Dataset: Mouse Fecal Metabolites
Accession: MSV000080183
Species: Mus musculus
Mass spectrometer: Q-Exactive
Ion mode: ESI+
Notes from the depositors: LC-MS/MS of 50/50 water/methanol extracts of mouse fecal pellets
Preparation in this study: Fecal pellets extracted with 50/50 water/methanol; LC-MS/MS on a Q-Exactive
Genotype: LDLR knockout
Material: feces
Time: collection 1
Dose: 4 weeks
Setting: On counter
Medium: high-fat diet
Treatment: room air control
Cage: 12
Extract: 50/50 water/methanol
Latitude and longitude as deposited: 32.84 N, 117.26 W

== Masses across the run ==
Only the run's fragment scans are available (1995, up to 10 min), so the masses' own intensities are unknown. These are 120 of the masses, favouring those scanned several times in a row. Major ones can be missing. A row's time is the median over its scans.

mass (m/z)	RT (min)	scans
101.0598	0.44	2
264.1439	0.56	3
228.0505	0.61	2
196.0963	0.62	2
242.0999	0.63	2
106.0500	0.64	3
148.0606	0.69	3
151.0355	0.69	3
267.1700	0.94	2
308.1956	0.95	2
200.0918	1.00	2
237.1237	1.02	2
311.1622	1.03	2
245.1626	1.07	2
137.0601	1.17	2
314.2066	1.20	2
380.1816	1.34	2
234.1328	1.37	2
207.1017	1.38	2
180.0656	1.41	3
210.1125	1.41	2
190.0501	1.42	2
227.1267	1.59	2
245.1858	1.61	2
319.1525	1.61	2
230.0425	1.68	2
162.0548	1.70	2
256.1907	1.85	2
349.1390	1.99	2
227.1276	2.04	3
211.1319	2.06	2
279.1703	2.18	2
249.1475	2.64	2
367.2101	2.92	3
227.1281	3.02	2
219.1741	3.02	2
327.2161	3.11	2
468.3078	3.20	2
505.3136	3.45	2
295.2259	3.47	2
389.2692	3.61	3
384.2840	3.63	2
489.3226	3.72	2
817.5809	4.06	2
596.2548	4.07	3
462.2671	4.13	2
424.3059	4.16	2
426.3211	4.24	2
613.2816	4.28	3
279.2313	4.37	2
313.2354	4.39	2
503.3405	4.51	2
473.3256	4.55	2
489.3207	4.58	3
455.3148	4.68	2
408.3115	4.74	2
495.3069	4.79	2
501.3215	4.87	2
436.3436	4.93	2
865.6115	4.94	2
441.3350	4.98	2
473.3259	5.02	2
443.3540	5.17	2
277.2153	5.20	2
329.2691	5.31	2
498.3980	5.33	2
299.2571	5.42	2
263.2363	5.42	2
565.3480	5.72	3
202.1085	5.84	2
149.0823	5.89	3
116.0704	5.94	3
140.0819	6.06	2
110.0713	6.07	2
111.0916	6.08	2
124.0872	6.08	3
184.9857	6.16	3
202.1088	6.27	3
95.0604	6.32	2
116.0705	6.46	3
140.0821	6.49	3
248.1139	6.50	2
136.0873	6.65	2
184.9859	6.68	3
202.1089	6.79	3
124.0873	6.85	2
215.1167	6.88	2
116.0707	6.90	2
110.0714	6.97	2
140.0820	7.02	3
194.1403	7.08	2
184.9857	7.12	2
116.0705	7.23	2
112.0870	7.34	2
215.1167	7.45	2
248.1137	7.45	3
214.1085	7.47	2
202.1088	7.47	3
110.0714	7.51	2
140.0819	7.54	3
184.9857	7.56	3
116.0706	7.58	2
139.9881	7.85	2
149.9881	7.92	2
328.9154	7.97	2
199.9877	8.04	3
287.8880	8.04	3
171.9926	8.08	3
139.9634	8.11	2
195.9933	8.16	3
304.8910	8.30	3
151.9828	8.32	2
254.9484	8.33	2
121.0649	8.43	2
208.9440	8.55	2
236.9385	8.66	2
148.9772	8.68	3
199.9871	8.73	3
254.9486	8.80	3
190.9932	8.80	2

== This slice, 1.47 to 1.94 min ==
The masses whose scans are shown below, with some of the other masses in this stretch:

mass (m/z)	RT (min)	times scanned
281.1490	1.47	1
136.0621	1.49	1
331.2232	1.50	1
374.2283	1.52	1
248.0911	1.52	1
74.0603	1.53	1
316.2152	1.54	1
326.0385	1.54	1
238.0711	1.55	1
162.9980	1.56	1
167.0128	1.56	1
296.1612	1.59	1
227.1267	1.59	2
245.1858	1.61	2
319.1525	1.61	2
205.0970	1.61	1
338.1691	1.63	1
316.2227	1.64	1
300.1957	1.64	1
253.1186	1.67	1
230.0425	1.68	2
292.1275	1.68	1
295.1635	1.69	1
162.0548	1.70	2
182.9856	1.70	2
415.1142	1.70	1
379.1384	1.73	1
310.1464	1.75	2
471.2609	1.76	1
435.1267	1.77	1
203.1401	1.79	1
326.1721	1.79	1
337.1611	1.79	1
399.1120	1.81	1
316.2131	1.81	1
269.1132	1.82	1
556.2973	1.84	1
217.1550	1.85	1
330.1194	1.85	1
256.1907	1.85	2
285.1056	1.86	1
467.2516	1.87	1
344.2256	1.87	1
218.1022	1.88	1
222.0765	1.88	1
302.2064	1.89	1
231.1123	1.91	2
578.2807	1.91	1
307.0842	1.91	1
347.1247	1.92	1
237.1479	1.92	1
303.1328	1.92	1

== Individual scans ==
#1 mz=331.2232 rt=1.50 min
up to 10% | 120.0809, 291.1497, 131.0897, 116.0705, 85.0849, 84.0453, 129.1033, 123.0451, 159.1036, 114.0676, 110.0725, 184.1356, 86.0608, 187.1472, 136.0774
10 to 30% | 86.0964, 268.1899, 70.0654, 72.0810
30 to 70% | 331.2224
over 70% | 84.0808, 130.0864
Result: Likely formula C16H30N2O5 ([M+H]+, ion C16H31N2O5+). Likely class: Carboxylic acids and derivatives.
Peaks: m/z 70.0654 C4H8N+; m/z 72.0810 C4H10N+; m/z 84.0453 C4H6NO+; m/z 84.0808 C5H10N+; m/z 86.0964 C5H12N+; m/z 116.0705 C5H10NO2+; m/z 120.0809 C8H10N+; m/z 123.0451 C7H7O2+; m/z 129.1033 C6H13N2O+; m/z 130.0864 C6H12NO2+; m/z 268.1899 C15H26NO3+ (loss of CH5NO2); m/z 331.2224 precursor
Chance of each structure for C16H30N2O5 [M+H]+: NC(CCCCNC(=O)CCCCCCCCC(=O)O)C(=O)O (in silico), p=0.12; NCCCCC(NC(=O)CCCCCCCCC(=O)O)C(=O)O (in silico), p=0.07; other, p=0.81

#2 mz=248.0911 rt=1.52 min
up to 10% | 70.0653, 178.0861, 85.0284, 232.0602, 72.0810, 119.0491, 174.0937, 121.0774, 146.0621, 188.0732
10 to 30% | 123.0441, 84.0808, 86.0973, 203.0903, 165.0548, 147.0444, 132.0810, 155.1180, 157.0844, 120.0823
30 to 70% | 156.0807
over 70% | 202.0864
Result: Likely formula C13H13NO4 ([M+H]+, ion C13H14NO4+).
Peaks: m/z 70.0653 C4H8N+; m/z 84.0808 C5H10N+; m/z 85.0284 C4H5O2+; m/z 119.0491 C8H7O+; m/z 123.0441 C7H7O2+; m/z 132.0810 C9H10N+; m/z 147.0444 C9H7O2+; m/z 156.0807 C11H10N+ (loss of C2H4O4); m/z 165.0548 C9H9O3+ (loss of C4H5NO); m/z 178.0861 C10H12NO2+ (loss of C3H2O2); m/z 202.0864 C12H12NO2+ (loss of CH2O2); m/z 232.0602 C12H10NO4+ (loss of CH4)
Chance of each structure for C13H13NO4 [M+H]+: 2-(but-2-ynoylamino)-3-(4-hydroxyphenyl)propanoic acid, CC#CC(=O)NC(Cc1ccc(O)cc1)C(=O)O, p=0.40; other, p=0.60

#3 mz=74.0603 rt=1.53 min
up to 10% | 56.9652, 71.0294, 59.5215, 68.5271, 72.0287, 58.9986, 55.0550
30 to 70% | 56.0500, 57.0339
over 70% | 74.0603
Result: Likely formula C3H7NO ([M+H]+, ion C3H8NO+).
Peaks: m/z 56.0500 C3H6N+ (loss of H2O); m/z 57.0339 C3H5O+ (loss of NH3); m/z 74.0603 precursor
Chance of each structure for C3H7NO [M+H]+: Aminoacetone, CC(=O)CN, p=0.27; Propanamide, CCC(N)=O, p=0.04; 3-Aminopropanal, NCCC=O, p=0.03; other, p=0.66

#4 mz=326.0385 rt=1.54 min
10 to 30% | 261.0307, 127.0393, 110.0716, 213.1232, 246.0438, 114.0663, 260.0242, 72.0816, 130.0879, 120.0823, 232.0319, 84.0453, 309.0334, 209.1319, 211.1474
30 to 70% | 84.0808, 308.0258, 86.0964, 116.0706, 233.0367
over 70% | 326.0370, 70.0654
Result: Likely Urothion, CSc1c(C(O)CO)sc2nc3nc(N)[nH]c(=O)c3nc12 (C11H11N5O3S2, [M+H]+).
Peaks: m/z 70.0654 C4H8N+; m/z 84.0453 C4H6NO+; m/z 110.0716 C5H8N3+; m/z 114.0663 C4H8N3O+; m/z 127.0393 C6H7O3+; m/z 246.0438 C10H8N5OS+ (loss of CH4O2S); m/z 260.0242 C10H6N5O2S+; m/z 308.0258 C11H10N5O2S2+ (loss of H2O); m/z 326.0370 precursor
Chance of each structure for C11H11N5O3S2 [M+H]+: Urothion, CSc1c(C(O)CO)sc2nc3nc(N)[nH]c(=O)c3nc12, p=0.72; other, p=0.28

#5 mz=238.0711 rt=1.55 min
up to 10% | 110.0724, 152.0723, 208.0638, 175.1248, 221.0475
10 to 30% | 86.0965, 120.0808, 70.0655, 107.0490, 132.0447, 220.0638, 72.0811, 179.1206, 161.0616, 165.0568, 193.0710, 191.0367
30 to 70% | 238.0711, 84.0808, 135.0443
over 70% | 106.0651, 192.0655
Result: Tentatively 3-[[carboxy(phenyl)methyl]amino]-3-oxopropanoic acid, O=C(O)CC(=O)NC(C(=O)O)c1ccccc1 (C11H11NO5, [M+H]+).
Peaks: m/z 70.0655 C4H8N+; m/z 106.0651 C7H8N+; m/z 107.0490 C7H7O+; m/z 120.0808 C8H10N+; m/z 132.0447 C8H6NO+; m/z 135.0443 C8H7O2+; m/z 192.0655 C10H10NO3+ (loss of CH2O2); m/z 238.0711 precursor
Chance of each structure for C11H11NO5 [M+H]+: 3-[[carboxy(phenyl)methyl]amino]-3-oxopropanoic acid, O=C(O)CC(=O)NC(C(=O)O)c1ccccc1, p=0.67; other, p=0.33

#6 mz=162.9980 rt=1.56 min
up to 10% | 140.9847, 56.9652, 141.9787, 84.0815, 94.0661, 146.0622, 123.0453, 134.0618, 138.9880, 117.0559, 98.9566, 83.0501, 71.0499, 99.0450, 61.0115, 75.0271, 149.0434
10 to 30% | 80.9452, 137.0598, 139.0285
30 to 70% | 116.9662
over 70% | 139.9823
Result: Reads as inorganic or metal-containing ion.

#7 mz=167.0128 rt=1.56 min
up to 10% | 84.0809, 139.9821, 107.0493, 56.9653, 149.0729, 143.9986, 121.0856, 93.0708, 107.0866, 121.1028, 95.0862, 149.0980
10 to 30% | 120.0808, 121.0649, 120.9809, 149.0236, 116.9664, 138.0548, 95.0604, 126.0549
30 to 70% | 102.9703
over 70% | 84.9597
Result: Reads as calcium adduct ion (CaC5H7N2O2+). This scan alone may not settle the call.

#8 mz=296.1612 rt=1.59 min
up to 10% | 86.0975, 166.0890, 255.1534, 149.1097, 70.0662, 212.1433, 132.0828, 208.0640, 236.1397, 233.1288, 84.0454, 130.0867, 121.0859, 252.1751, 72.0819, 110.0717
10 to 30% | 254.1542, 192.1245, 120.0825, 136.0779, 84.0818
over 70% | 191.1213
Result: Composition C14H22N3O4+; not identified further. This scan alone may not settle the call. Much of the strong signal is not assigned to this ion.

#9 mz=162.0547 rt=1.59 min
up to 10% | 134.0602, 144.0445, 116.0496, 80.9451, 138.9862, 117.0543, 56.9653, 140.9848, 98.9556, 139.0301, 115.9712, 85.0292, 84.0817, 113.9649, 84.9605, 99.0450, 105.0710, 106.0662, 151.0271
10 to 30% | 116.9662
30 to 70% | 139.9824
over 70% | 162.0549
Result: Composition C9H8NO2+; not identified further. May be an in-source fragment.

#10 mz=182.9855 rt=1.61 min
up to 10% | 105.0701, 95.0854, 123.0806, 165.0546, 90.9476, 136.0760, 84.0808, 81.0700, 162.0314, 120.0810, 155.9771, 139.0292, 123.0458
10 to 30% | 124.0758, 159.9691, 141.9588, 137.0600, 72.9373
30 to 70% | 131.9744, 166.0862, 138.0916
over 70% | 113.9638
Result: Reads as iron adduct ion (FeC5H7N2O2+). This scan alone may not settle the call.

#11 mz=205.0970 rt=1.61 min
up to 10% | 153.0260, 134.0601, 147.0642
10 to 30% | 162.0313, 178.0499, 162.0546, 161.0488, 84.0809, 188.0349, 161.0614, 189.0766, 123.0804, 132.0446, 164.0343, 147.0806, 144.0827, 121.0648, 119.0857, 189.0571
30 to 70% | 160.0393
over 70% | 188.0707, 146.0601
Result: Likely Tryptophan, NC(Cc1c[nH]c2ccccc12)C(=O)O (C11H12N2O2, [M+H]+).
Peaks: m/z 84.0809 C5H10N+; m/z 119.0857 C9H11+ (loss of C2H2N2O2); m/z 121.0648 C8H9O+ (loss of C3H4N2O); m/z 123.0804 C8H11O+ (loss of C3H2N2O); m/z 132.0446 C8H6NO+ (loss of C3H7NO); m/z 134.0601 C8H8NO+ (loss of C3H5NO); m/z 146.0601 C9H8NO+ (loss of C2H5NO); m/z 147.0806 C10H11O+ (loss of CH2N2O); m/z 160.0393 C9H6NO2+ (loss of C2H7N); m/z 162.0546 C9H8NO2+ (loss of C2H5N); m/z 188.0707 C11H10NO2+ (loss of NH3)
Chance of each structure for C11H12N2O2 [M+H]+: Tryptophan, NC(Cc1c[nH]c2ccccc12)C(=O)O, p=0.80; 2-(1H-indol-3-ylmethylamino)acetic acid, O=C(O)CNCc1c[nH]c2ccccc12, p=0.03; other, p=0.17

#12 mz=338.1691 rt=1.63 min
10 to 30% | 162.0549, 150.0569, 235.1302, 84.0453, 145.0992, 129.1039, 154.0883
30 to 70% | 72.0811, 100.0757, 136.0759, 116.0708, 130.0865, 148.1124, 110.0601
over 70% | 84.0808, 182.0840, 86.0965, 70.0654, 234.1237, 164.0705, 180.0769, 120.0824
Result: Likely formula C16H23N3O5 ([M+H]+, ion C16H24N3O5+).
Peaks: m/z 70.0654 C4H8N+; m/z 72.0811 C4H10N+; m/z 84.0453 C4H6NO+; m/z 84.0808 C5H10N+; m/z 86.0965 C5H12N+; m/z 100.0757 C5H10NO+; m/z 110.0601 C6H8NO+; m/z 116.0708 C5H10NO2+; m/z 130.0865 C6H12NO2+; m/z 136.0759 C8H10NO+; m/z 148.1124 C10H14N+; m/z 162.0549 C9H8NO2+; m/z 164.0705 C9H10NO2+; m/z 180.0769 C8H10N3O2+; m/z 234.1237 C12H16N3O2+; m/z 235.1302 C9H19N2O5+

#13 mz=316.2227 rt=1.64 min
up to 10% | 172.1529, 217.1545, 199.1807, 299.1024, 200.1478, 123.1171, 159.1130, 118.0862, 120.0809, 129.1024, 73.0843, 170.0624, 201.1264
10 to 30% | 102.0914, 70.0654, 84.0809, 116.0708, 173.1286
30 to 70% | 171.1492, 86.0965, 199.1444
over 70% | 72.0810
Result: [M+H]+ of C15H29N3O4; a weak lead is CC(C)C(N)C(=O)NC(C(=O)NC(C(=O)O)C(C)C)C(C)C or something close to it. Likely class: Polypeptides.
Peaks: m/z 70.0654 C4H8N+; m/z 72.0810 C4H10N+; m/z 84.0809 C5H10N+; m/z 86.0965 C5H12N+; m/z 102.0914 C5H12NO+; m/z 116.0708 C5H10NO2+; m/z 123.1171 C9H15+; m/z 159.1130 C7H15N2O2+; m/z 171.1492 C9H19N2O+; m/z 173.1286 C8H17N2O2+; m/z 199.1444 C10H19N2O2+; m/z 199.1807 C11H23N2O+; m/z 217.1545 C10H21N2O3+ (loss of C5H9NO)

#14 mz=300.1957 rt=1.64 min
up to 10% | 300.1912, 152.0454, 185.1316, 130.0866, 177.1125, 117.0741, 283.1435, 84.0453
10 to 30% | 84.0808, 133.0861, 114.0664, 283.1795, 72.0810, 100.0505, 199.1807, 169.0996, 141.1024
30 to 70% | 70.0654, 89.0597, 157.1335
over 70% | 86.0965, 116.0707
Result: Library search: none. No confident formula. Small ions: 116.0707 C5H10NO2+, 89.0597 C4H9O2+, 86.0965 C5H12N+, 84.0808 C5H10N+, 84.0453 C4H6NO+, 72.0810 C4H10N+, 70.0654 C4H8N+. Possible markers: 89.0597 (polyethylene glycol unit), 86.0965 (leucine or isoleucine immonium), 84.0808 (lysine or pipecolate immonium).

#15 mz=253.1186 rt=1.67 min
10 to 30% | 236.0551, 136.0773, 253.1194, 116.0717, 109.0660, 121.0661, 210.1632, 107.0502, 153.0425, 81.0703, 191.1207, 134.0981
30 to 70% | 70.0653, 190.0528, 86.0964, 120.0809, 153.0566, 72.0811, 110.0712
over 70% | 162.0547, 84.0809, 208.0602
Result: Ion formula probably C12H17N2O4+.
Peaks: m/z 70.0653 C4H8N+; m/z 72.0811 C4H10N+; m/z 81.0703 C6H9+; m/z 84.0809 C5H10N+; m/z 86.0964 C5H12N+; m/z 107.0502 C7H7O+; m/z 109.0660 C7H9O+; m/z 116.0717 C5H10NO2+; m/z 120.0809 C8H10N+; m/z 121.0661 C8H9O+; m/z 162.0547 C9H8NO2+ (loss of C3H9NO2); m/z 208.0602 C10H10NO4+ (loss of C2H7N); m/z 253.1194 precursor

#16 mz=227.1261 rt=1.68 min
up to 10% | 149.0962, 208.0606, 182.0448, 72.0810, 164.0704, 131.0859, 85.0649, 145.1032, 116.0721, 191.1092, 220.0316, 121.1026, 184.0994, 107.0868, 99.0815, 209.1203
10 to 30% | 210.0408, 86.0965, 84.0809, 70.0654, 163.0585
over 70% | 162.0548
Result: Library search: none. No confident formula. Small ions: 86.0965 C5H12N+, 84.0809 C5H10N+, 72.0810 C4H10N+, 70.0654 C4H8N+. Possible markers: 86.0965 (leucine or isoleucine immonium).

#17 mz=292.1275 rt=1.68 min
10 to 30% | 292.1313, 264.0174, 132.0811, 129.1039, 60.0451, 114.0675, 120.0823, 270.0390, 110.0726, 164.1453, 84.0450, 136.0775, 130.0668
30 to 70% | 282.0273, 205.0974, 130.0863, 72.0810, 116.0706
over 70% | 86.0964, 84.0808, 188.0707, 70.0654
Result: Likely NC(CO)C(=O)NC(Cc1c[nH]c2ccccc12)C(=O)O or a close isomer (C14H17N3O4, [M+H]+). Likely class: Carboxylic acids and derivatives.
Peaks: m/z 60.0451 C2H6NO+; m/z 70.0654 C4H8N+; m/z 72.0810 C4H10N+; m/z 84.0450 C4H6NO+; m/z 84.0808 C5H10N+; m/z 86.0964 C5H12N+; m/z 116.0706 C5H10NO2+; m/z 130.0863 C6H12NO2+; m/z 132.0811 C9H10N+; m/z 188.0707 C11H10NO2+; m/z 205.0974 C11H13N2O2+ (loss of C3H5NO2); m/z 292.1313 precursor

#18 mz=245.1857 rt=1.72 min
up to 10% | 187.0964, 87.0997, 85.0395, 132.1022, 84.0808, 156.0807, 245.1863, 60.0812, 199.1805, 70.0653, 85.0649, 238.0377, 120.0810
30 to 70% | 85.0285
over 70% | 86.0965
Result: Tentative: Leucylleucine (C12H24N2O3, [M+H]+), CC(C)CC(NC(=O)C(N)CC(C)C)C(=O)O, or a close isomer. The spectrum does not separate it from H-Leu-Ile-OH (CCC(C)C(NC(=O)C(N)CC(C)C)C(=O)O).
Peaks: m/z 70.0653 C4H8N+; m/z 84.0808 C5H10N+; m/z 85.0395 C3H5N2O+; m/z 86.0965 C5H12N+; m/z 120.0810 C8H10N+; m/z 132.1022 C6H14NO2+; m/z 199.1805 C11H23N2O+ (loss of CH2O2); m/z 245.1863 precursor

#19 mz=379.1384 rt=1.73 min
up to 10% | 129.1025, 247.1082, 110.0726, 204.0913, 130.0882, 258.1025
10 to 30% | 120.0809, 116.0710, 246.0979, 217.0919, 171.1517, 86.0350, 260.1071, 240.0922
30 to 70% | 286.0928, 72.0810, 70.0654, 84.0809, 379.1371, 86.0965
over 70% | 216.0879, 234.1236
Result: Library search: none. No confident formula. Small ions: 120.0809 C8H10N+, 116.0710 C5H10NO2+, 86.0965 C5H12N+, 84.0809 C5H10N+, 72.0810 C4H10N+, 70.0654 C4H8N+. Possible markers: 120.0809 (phenylalanine immonium), 86.0965 (leucine or isoleucine immonium), 84.0809 (lysine or pipecolate immonium).

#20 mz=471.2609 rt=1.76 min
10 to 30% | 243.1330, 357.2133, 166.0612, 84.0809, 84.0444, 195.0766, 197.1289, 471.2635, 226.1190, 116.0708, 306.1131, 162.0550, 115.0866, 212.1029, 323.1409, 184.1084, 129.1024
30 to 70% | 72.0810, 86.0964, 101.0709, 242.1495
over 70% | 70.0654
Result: Likely formula C20H34N6O7 ([M+H]+, ion C20H35N6O7+).
Peaks: m/z 70.0654 C4H8N+; m/z 72.0810 C4H10N+; m/z 84.0444 C4H6NO+; m/z 84.0809 C5H10N+; m/z 86.0964 C5H12N+; m/z 101.0709 C4H9N2O+; m/z 115.0866 C5H11N2O+; m/z 116.0708 C5H10NO2+; m/z 129.1024 C6H13N2O+; m/z 162.0550 C9H8NO2+; m/z 166.0612 C7H8N3O2+; m/z 184.1084 C8H14N3O2+; m/z 195.0766 C9H11N2O3+; m/z 197.1289 C10H17N2O2+; m/z 212.1029 C9H14N3O3+; m/z 226.1190 C10H16N3O3+; m/z 242.1495 C11H20N3O3+; m/z 243.1330 C11H19N2O4+; m/z 357.2133 C16H29N4O5+
Chance of each structure for C20H34N6O7 [M+H]+: CC(C)CC(NC(=O)C(CCC(N)=O)NC(=O)C1CCCN1C(=O)C(N)CC(N)=O)C(=O)O (in silico), p=0.09; CCC(C)C(NC(=O)C(CCC(N)=O)NC(=O)C1CCCN1C(=O)C(N)CC(N)=O)C(=O)O (in silico), p=0.04; other, p=0.87

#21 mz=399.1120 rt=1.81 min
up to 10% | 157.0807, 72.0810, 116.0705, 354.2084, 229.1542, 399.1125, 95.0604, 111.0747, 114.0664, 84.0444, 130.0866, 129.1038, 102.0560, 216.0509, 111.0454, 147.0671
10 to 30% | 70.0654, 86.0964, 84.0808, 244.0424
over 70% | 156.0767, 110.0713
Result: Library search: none. Candidate ion formulas, none certain: C19H19N4O4S+, score 0.13. Small ions: 116.0705 C5H10NO2+, 86.0964 C5H12N+, 84.0808 C5H10N+, 72.0810 C4H10N+, 70.0654 C4H8N+. Possible markers: 70.0654 (proline immonium).

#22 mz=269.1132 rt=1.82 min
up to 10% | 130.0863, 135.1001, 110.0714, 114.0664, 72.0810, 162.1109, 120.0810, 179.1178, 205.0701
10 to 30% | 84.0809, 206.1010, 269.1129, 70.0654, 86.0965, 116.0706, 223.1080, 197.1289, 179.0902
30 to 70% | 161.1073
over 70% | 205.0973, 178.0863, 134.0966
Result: Likely formula C12H16N2O5 ([M+H]+, ion C12H17N2O5+). Likely class: Carboxylic acids and derivatives.
Peaks: m/z 70.0654 C4H8N+; m/z 72.0810 C4H10N+; m/z 84.0809 C5H10N+; m/z 86.0965 C5H12N+; m/z 116.0706 C5H10NO2+; m/z 120.0810 C8H10N+; m/z 130.0863 C6H12NO2+; m/z 134.0966 C9H12N+; m/z 161.1073 C10H13N2+; m/z 178.0863 C10H12NO2+ (loss of C2H5NO3); m/z 179.1178 C10H15N2O+ (loss of C2H2O4); m/z 197.1289 C10H17N2O2+ (loss of C2O3); m/z 205.0973 C11H13N2O2+ (loss of CH2O2 + H2O); m/z 223.1080 C11H15N2O3+ (loss of CH2O2); m/z 269.1129 precursor
Chance of each structure for C12H16N2O5 [M+H]+: NC(CCCCn1c(C=O)ccc1C(=O)O)C(=O)O (in silico), p=0.18; other, p=0.82

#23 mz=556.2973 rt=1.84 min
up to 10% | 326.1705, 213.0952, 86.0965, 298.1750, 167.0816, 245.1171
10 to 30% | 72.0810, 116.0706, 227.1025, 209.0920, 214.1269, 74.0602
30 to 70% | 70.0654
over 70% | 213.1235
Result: Likely formula C25H41N5O9 ([M+H]+, ion C25H42N5O9+).
Peaks: m/z 70.0654 C4H8N+; m/z 72.0810 C4H10N+; m/z 74.0602 C3H8NO+; m/z 116.0706 C5H10NO2+; m/z 209.0920 C10H13N2O3+; m/z 213.1235 C10H17N2O3+; m/z 227.1025 C10H15N2O4+; m/z 326.1705 C15H24N3O5+
Chance of each structure for C25H41N5O9 [M+H]+: CC(=O)NC(C(=O)NC(C(=O)NC(C(=O)N1CCCC1C(=O)N1CCCC1C(=O)O)C(C)C)C(C)O)C(C)O (in silico), p=0.20; other, p=0.80

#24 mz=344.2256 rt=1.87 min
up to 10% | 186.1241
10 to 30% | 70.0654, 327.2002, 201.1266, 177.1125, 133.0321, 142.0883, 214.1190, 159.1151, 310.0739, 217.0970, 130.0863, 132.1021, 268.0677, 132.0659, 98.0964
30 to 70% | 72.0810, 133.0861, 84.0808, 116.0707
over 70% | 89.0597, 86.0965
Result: Ion formula probably C14H34NO8+. This scan alone may not settle the call.
Peaks: m/z 89.0597 C4H9O2+; m/z 133.0861 C6H13O3+; m/z 177.1125 C8H17O4+; m/z 327.2002 C14H31O8+ (loss of NH3)

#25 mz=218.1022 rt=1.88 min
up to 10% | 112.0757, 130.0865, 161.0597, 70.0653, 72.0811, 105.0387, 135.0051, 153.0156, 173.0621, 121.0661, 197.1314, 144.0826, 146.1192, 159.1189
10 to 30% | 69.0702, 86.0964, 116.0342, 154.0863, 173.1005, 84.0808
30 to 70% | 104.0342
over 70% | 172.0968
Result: Likely formula C9H15NO5 ([M+H]+, ion C9H16NO5+). Likely class: Carboxylic acids and derivatives.
Peaks: m/z 69.0702 C5H9+; m/z 84.0808 C5H10N+; m/z 86.0964 C5H12N+; m/z 104.0342 C3H6NO3+; m/z 112.0757 C6H10NO+; m/z 116.0342 C4H6NO3+; m/z 130.0865 C6H12NO2+ (loss of C3H4O3); m/z 154.0863 C8H12NO2+ (loss of CH2O2 + H2O); m/z 172.0968 C8H14NO3+ (loss of CH2O2)
Chance of each structure for C9H15NO5 [M+H]+: 2-[(2-carboxyacetyl)amino]-3-methylpentanoic acid, CCC(C)C(NC(=O)CC(=O)O)C(=O)O (in silico), p=0.19; other, p=0.81

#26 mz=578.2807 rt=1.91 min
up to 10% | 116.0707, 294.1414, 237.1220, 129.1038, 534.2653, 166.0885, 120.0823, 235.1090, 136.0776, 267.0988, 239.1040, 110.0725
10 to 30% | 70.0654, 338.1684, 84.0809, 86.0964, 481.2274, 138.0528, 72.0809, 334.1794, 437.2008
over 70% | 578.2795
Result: Elutes with scan 23, and together they fit one molecule, C25H41N5O9, as [M+H]+ there and [M+Na]+ here. That would make the ion C25H41N5NaO9+.
Peaks: m/z 70.0654 C4H8N+; m/z 72.0809 C4H10N+; m/z 84.0809 C5H10N+; m/z 86.0964 C5H12N+; m/z 116.0707 C5H10NO2+; m/z 138.0528 C5H9NNaO2+; m/z 578.2795 precursor

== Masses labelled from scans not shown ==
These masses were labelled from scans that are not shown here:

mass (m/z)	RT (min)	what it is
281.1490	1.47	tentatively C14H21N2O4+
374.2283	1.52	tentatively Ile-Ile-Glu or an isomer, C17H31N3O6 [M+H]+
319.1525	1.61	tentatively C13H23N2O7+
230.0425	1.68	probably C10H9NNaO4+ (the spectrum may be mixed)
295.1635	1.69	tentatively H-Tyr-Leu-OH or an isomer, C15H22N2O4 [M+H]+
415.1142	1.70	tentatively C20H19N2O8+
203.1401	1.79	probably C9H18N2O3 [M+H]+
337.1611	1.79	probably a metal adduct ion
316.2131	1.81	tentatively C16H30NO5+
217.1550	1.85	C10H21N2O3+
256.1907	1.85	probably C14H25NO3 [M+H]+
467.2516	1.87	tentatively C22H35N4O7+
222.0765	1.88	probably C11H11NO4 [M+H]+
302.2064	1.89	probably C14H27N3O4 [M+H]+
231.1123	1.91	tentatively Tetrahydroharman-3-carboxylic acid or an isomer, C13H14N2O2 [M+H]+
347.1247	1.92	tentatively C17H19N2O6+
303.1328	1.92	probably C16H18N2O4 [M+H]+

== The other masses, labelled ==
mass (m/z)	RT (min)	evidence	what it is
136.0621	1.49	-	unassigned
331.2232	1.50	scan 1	probably C16H30N2O5 [M+H]+
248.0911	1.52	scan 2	probably C13H13NO4 [M+H]+
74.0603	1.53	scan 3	probably C3H7NO [M+H]+
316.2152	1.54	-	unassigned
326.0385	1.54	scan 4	likely Urothion, C11H11N5O3S2 [M+H]+
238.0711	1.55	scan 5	tentatively 3-[[carboxy(phenyl)methyl]amino]-3-oxopropanoic acid, C11H11NO5 [M+H]+
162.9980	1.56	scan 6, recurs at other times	probably an inorganic or metal-containing ion (perhaps background, or a peak's tail)
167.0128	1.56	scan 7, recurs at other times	probably a calcium adduct ion (perhaps background, or a peak's tail)
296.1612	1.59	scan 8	probably C14H22N3O4+ (the spectrum may be mixed)
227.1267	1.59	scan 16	unassigned
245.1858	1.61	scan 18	tentatively Leucylleucine or an isomer, C12H24N2O3 [M+H]+
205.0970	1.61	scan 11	likely Tryptophan, C11H12N2O2 [M+H]+
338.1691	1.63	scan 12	probably C16H23N3O5 [M+H]+
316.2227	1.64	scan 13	tentatively CC(C)C(N)C(=O)NC(C(=O)NC(C(=O)O)C(C)C)C(C)C or an isomer, C15H29N3O4 [M+H]+
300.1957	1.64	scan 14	unassigned
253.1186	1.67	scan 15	tentatively C12H17N2O4+
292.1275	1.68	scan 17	likely NC(CO)C(=O)NC(Cc1c[nH]c2ccccc12)C(=O)O or an isomer, C14H17N3O4 [M+H]+
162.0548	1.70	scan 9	probably C9H8NO2+
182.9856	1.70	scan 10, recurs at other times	probably an iron adduct ion (perhaps background, or a peak's tail)
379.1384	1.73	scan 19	unassigned
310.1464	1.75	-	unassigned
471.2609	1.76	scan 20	probably C20H34N6O7 [M+H]+
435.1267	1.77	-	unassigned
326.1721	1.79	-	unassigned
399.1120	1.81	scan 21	unassigned
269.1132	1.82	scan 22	probably C12H16N2O5 [M+H]+
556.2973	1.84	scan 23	probably C25H41N5O9 [M+H]+
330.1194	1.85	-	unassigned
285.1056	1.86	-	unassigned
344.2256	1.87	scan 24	tentatively C14H34NO8+
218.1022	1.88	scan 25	probably C9H15NO5 [M+H]+
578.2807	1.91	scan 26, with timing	probably [M+Na]+ of the molecule that gives 556.2973 (C25H41N5O9)
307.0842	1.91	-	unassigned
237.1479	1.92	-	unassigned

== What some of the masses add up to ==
- At 1.84 min, 2 masses probably come from one molecule, C25H41N5O9: 556.2973 [M+H]+ and 578.2807 [M+Na]+.